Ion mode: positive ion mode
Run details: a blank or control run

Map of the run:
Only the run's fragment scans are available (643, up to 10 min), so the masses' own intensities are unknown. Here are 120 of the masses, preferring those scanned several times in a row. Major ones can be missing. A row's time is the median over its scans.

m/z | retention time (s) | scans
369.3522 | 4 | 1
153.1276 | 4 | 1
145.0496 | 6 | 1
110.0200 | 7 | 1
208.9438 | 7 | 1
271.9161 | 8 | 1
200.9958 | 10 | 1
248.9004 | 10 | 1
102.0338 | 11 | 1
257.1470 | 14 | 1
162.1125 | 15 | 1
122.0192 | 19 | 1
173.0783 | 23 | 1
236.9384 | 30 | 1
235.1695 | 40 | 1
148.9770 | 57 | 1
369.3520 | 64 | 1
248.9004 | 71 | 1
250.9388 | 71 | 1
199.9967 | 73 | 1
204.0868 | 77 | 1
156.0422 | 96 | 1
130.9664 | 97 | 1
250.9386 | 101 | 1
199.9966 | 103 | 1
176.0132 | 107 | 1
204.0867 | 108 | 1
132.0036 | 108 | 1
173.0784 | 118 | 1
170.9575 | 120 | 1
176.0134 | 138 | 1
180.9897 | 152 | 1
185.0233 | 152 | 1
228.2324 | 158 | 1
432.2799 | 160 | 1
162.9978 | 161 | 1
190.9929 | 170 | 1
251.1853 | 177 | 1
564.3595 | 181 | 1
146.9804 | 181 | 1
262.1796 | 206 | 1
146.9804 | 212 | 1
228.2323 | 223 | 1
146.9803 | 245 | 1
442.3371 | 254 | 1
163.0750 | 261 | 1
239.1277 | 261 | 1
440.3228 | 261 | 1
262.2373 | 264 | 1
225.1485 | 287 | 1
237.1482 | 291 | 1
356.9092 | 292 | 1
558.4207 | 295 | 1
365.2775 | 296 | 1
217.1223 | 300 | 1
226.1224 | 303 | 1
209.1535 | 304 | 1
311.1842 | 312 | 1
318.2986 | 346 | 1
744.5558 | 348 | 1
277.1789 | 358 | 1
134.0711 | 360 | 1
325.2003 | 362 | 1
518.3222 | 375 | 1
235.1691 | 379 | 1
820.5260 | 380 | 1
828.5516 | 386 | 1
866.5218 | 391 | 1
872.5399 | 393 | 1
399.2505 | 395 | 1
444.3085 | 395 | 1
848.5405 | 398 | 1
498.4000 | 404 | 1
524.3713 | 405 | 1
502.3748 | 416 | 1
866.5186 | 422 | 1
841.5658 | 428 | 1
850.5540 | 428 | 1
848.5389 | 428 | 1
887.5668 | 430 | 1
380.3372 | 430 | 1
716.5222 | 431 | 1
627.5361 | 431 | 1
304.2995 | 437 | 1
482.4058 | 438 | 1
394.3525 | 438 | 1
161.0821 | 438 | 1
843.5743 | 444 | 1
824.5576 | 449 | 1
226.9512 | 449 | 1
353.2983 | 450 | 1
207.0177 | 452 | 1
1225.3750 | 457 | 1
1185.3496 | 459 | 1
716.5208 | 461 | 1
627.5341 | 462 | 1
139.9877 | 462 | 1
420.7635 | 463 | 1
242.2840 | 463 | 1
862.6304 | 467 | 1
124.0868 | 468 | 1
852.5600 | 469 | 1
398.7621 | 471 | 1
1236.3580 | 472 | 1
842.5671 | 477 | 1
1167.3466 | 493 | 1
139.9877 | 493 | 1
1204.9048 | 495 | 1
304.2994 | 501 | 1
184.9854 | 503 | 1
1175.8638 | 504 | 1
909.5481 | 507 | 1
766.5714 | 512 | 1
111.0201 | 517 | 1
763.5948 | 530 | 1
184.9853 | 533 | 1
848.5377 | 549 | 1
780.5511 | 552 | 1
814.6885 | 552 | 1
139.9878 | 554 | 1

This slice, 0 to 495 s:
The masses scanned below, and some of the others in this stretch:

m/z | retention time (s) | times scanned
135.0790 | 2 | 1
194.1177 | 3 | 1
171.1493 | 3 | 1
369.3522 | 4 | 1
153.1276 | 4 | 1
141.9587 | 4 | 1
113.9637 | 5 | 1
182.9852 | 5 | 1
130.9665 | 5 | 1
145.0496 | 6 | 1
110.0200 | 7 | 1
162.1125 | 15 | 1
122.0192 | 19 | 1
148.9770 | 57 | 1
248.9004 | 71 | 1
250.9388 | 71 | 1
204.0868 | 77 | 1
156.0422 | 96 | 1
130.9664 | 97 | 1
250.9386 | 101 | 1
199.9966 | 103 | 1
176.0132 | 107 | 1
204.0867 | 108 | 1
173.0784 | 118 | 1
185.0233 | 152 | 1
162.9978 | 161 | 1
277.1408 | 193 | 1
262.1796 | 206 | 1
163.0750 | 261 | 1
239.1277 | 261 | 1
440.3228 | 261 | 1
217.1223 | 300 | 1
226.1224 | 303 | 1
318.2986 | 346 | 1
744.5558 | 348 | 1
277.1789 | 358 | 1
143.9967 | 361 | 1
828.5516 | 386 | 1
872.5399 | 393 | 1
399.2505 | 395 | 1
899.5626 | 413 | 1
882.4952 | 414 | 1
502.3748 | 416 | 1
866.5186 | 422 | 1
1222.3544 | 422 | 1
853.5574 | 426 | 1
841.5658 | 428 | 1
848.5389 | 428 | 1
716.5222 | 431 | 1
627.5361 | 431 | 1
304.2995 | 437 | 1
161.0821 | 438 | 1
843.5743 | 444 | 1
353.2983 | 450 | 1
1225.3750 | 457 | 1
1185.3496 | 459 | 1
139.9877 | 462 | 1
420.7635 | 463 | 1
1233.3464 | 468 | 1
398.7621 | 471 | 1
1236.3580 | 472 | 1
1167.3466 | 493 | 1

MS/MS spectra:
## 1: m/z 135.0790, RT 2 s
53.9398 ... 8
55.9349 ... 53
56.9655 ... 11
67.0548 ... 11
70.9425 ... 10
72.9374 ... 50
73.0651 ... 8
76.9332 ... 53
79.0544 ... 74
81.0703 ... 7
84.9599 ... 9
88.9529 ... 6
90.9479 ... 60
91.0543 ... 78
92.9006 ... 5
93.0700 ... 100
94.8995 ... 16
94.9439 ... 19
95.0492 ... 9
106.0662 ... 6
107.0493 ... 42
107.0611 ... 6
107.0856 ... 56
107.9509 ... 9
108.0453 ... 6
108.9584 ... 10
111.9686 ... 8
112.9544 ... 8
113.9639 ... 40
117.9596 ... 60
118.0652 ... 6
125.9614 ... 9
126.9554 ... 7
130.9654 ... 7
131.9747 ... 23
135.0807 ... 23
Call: Likely inorganic or metal-containing ion. This scan alone may not settle the call.

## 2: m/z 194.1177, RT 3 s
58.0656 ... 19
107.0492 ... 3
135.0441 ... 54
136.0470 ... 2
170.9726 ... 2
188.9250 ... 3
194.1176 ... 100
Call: Tentatively (4-carboxyphenyl)methyl-trimethylazanium, C[N+](C)(C)Cc1ccc(C(=O)O)cc1 (C11H16NO2, [M]+).
Assigned peaks:
- 58.0656: C3H8N+
- 107.0492: C7H7O+ (C4H9NO lost)
- 135.0441: C8H7O2+ (C3H9N lost)
- 194.1176: C11H16NO2+ precursor
Ranked candidates for C11H16NO2 [M]+:
- 0.57 (4-carboxyphenyl)methyl-trimethylazanium, C[N+](C)(C)Cc1ccc(C(=O)O)cc1
- 0.06 (3-carboxyphenyl)methyl-trimethylazanium, C[N+](C)(C)Cc1cccc(C(=O)O)c1
- 0.37 something else

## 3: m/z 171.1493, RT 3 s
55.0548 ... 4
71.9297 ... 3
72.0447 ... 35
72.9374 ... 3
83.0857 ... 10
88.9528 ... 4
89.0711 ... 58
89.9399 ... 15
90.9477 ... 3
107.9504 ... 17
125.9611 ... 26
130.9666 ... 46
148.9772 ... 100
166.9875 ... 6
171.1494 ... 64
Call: Tentative composition C9H19N2O+. Some main peaks are unassigned, so the spectrum may be mixed.

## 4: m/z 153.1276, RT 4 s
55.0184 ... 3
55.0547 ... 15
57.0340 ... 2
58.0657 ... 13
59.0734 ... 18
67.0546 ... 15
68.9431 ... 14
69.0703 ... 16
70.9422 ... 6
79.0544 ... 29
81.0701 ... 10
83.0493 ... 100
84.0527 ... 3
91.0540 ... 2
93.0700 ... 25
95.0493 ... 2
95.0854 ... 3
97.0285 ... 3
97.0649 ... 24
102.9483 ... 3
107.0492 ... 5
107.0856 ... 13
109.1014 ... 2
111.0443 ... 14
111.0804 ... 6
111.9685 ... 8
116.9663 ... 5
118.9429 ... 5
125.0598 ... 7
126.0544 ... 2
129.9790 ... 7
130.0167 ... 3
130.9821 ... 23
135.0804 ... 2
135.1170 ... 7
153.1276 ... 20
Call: Tentatively 2,4-Decadienal, CCCCCC=CC=CC=O or a related isomer (C10H16O, [M+H]+).
Assigned peaks:
- 55.0547: C4H7+ (C6H10O lost)
- 67.0546: C5H7+ (C5H10O lost)
- 69.0703: C5H9+ (C5H8O lost)
- 79.0544: C6H7+ (C4H10O lost)
- 81.0701: C6H9+ (C4H8O lost)
- 83.0493: C5H7O+ (C5H10 lost)
- 93.0700: C7H9+ (C3H8O lost)
- 97.0649: C6H9O+ (C4H8 lost)
- 107.0856: C8H11+ (C2H6O lost)
- 111.0804: C7H11O+ (C3H6 lost)
- 135.1170: C10H15+ (H2O lost)
- 153.1276: C10H17O+ precursor

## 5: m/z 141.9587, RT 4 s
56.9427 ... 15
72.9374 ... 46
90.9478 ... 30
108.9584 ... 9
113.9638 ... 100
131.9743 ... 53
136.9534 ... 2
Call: Likely inorganic or metal-containing ion.

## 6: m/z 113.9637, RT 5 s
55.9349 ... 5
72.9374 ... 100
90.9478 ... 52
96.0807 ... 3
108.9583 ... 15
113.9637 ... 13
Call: Reads as iron adduct ion (FeC2H4NO+).

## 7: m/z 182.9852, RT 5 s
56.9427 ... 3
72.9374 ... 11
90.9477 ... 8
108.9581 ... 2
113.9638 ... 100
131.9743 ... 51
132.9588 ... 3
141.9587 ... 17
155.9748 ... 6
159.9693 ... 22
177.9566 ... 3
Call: Likely inorganic or metal-containing ion.

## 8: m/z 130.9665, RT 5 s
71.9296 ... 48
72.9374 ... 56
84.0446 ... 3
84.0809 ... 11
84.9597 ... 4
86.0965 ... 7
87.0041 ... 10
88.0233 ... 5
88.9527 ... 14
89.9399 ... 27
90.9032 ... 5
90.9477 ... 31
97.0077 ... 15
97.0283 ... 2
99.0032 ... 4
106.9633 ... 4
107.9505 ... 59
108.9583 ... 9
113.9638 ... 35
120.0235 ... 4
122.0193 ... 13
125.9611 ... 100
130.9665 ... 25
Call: Reads as iron adduct ion (FeC2H5NO2+).

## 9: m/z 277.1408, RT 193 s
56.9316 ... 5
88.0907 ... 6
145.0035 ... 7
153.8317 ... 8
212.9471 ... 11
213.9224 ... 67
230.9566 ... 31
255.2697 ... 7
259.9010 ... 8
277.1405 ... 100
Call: Tentative composition C12H17N6O2+. This ion alone may not settle the call. Some main peaks are unassigned, so the spectrum may be mixed.

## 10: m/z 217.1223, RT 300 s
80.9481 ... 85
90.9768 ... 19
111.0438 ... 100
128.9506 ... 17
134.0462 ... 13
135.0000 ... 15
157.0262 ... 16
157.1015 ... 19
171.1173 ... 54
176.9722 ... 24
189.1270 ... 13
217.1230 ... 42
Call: Composition C14H17O2+; not identified further. This scan alone may not settle the call.

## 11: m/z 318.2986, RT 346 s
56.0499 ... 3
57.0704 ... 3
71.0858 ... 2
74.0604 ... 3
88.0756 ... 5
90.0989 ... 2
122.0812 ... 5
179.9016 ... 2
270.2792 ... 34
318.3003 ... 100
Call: Tentatively N,N-bis(2-hydroxyethyl)tetradecan-1-amine oxide, CCCCCCCCCCCCCC[N+]([O-])(CCO)CCO or a related isomer (C18H39NO3, [M+H]+). Likely class: Organonitrogen compounds.
Assigned peaks:
- 56.0499: C3H6N+
- 57.0704: C4H9+
- 71.0858: C5H11+
- 74.0604: C3H8NO+
- 88.0756: C4H10NO+
- 122.0812: C4H12NO3+
- 270.2792: C17H36NO+ (CH4O2 lost)
- 318.3003: C18H40NO3+ precursor

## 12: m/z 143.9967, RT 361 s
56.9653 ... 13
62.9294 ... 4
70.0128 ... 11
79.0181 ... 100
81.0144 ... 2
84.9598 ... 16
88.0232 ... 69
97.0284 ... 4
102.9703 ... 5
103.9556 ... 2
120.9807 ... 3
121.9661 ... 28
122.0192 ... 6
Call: Likely inorganic or metal-containing ion. This scan alone may not settle the call.

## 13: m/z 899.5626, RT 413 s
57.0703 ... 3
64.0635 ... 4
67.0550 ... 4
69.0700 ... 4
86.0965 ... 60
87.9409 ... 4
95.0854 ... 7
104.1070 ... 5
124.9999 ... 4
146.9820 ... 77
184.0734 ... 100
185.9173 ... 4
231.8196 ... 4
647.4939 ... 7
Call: No confident match or formula.

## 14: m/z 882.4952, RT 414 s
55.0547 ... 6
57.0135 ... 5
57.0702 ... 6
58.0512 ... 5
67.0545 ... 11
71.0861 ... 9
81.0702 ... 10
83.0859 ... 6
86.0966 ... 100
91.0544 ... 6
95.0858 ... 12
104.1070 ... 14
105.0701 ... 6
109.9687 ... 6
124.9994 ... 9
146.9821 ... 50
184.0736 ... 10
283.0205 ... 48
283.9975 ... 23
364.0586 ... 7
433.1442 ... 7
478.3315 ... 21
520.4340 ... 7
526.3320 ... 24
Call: Unassigned.

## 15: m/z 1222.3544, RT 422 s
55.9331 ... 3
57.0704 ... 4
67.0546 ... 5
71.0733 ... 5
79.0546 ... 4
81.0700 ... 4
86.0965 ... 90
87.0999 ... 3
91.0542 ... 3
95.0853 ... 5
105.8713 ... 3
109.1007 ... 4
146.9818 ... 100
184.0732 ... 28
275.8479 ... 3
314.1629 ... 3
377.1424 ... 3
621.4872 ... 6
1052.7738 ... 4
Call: No confident match or formula.

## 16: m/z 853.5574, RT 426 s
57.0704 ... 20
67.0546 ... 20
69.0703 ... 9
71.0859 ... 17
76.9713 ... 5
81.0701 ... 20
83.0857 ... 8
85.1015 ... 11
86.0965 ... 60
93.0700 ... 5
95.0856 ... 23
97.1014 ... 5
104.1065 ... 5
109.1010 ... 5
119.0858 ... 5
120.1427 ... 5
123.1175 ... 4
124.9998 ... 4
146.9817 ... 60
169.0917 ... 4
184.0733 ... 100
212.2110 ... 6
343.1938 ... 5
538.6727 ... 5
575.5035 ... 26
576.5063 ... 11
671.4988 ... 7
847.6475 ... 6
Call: Unknown.

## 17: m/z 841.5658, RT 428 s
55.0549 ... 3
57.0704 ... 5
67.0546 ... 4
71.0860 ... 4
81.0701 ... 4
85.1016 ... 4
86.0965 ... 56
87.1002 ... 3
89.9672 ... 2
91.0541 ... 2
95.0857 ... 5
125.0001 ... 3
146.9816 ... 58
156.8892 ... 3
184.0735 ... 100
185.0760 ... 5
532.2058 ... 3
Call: Unknown.

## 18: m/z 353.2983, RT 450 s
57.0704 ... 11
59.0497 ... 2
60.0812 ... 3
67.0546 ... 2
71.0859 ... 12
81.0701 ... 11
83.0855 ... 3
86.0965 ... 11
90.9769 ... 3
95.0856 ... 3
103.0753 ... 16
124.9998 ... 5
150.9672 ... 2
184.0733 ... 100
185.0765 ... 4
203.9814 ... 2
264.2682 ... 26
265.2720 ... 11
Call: No confident match or formula.

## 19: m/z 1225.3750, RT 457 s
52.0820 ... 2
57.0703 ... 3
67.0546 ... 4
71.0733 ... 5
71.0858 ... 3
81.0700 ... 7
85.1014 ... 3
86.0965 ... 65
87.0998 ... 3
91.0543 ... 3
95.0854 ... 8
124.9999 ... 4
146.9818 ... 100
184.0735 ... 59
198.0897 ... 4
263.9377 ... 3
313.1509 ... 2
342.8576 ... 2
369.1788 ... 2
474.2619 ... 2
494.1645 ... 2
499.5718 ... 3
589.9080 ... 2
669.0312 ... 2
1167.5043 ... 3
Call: Unknown.

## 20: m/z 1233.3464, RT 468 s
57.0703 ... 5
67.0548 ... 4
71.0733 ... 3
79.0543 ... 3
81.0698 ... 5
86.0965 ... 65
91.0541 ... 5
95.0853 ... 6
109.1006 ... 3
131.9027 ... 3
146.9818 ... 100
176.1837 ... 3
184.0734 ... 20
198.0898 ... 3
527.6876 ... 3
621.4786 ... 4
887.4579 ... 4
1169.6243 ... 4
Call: No confident match or formula.

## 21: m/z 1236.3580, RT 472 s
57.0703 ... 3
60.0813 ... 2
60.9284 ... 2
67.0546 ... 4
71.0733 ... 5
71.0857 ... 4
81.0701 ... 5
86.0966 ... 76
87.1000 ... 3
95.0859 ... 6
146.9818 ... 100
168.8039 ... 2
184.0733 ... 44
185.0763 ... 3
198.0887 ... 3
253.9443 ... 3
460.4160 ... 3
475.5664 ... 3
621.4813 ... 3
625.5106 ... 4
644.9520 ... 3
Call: No annotation.

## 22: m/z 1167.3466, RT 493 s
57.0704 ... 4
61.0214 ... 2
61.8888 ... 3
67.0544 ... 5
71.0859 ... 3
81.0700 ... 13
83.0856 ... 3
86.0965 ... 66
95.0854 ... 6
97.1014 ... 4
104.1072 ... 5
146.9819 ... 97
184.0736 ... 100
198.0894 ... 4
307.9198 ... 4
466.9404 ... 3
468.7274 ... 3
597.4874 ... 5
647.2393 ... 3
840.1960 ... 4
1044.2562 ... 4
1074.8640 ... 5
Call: Unassigned.

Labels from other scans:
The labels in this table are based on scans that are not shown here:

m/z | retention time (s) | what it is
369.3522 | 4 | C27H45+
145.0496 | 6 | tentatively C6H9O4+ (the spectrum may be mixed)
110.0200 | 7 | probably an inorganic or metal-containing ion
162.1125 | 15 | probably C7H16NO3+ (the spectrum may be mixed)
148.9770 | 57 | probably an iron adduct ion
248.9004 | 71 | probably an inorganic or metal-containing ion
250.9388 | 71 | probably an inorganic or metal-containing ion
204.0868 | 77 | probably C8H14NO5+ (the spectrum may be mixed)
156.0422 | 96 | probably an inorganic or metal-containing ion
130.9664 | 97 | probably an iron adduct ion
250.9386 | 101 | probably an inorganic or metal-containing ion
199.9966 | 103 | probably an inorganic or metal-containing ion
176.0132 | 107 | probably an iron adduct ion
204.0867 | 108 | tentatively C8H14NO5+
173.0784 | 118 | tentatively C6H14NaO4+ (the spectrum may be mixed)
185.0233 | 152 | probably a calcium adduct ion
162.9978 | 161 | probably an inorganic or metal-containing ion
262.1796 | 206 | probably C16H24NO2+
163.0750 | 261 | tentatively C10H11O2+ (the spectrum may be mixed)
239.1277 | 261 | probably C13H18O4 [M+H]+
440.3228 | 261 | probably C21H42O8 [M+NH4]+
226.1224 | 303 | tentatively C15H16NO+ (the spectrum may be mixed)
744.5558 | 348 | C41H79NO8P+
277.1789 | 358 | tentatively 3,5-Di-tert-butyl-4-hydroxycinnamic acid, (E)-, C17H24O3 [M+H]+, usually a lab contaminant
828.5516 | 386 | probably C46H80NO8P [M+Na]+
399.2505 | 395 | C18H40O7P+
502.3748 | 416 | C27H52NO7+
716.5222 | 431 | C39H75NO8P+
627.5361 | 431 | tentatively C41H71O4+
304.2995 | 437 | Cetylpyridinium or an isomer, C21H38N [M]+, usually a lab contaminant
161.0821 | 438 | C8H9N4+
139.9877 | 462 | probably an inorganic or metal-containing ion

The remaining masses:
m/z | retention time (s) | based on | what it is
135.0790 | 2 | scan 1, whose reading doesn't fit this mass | not assigned
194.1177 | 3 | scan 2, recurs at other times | tentatively (4-carboxyphenyl)methyl-trimethylazanium, C11H16NO2 [M]+, usually a lab contaminant (perhaps background, or a peak's tail)
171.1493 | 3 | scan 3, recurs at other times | tentatively C9H19N2O+ (the spectrum may be mixed) (perhaps background, or a peak's tail)
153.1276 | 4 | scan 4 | tentatively 2,4-Decadienal or an isomer, C10H16O [M+H]+
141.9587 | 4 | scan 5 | probably an inorganic or metal-containing ion
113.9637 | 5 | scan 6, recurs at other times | probably an iron adduct ion (perhaps background, or a peak's tail)
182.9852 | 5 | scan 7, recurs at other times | probably an inorganic or metal-containing ion (perhaps background, or a peak's tail)
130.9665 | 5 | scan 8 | probably an iron adduct ion
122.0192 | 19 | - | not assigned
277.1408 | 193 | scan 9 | tentatively C12H17N6O2+ (the spectrum may be mixed)
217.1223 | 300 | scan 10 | probably C14H17O2+
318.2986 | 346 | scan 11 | tentatively N,N-bis(2-hydroxyethyl)tetradecan-1-amine oxide or an isomer, C18H39NO3 [M+H]+, usually a lab contaminant
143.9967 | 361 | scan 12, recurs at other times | probably an inorganic or metal-containing ion (perhaps background, or a peak's tail)
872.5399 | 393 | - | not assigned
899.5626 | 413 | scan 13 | not assigned
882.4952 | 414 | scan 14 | not assigned
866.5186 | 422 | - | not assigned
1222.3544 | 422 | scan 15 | not assigned
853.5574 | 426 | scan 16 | not assigned
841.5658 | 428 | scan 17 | not assigned
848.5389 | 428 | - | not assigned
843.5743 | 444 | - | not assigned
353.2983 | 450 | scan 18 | not assigned
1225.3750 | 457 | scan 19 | not assigned
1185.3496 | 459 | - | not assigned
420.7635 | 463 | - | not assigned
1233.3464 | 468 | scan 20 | not assigned
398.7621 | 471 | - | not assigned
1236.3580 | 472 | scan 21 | not assigned
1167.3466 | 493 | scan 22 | not assigned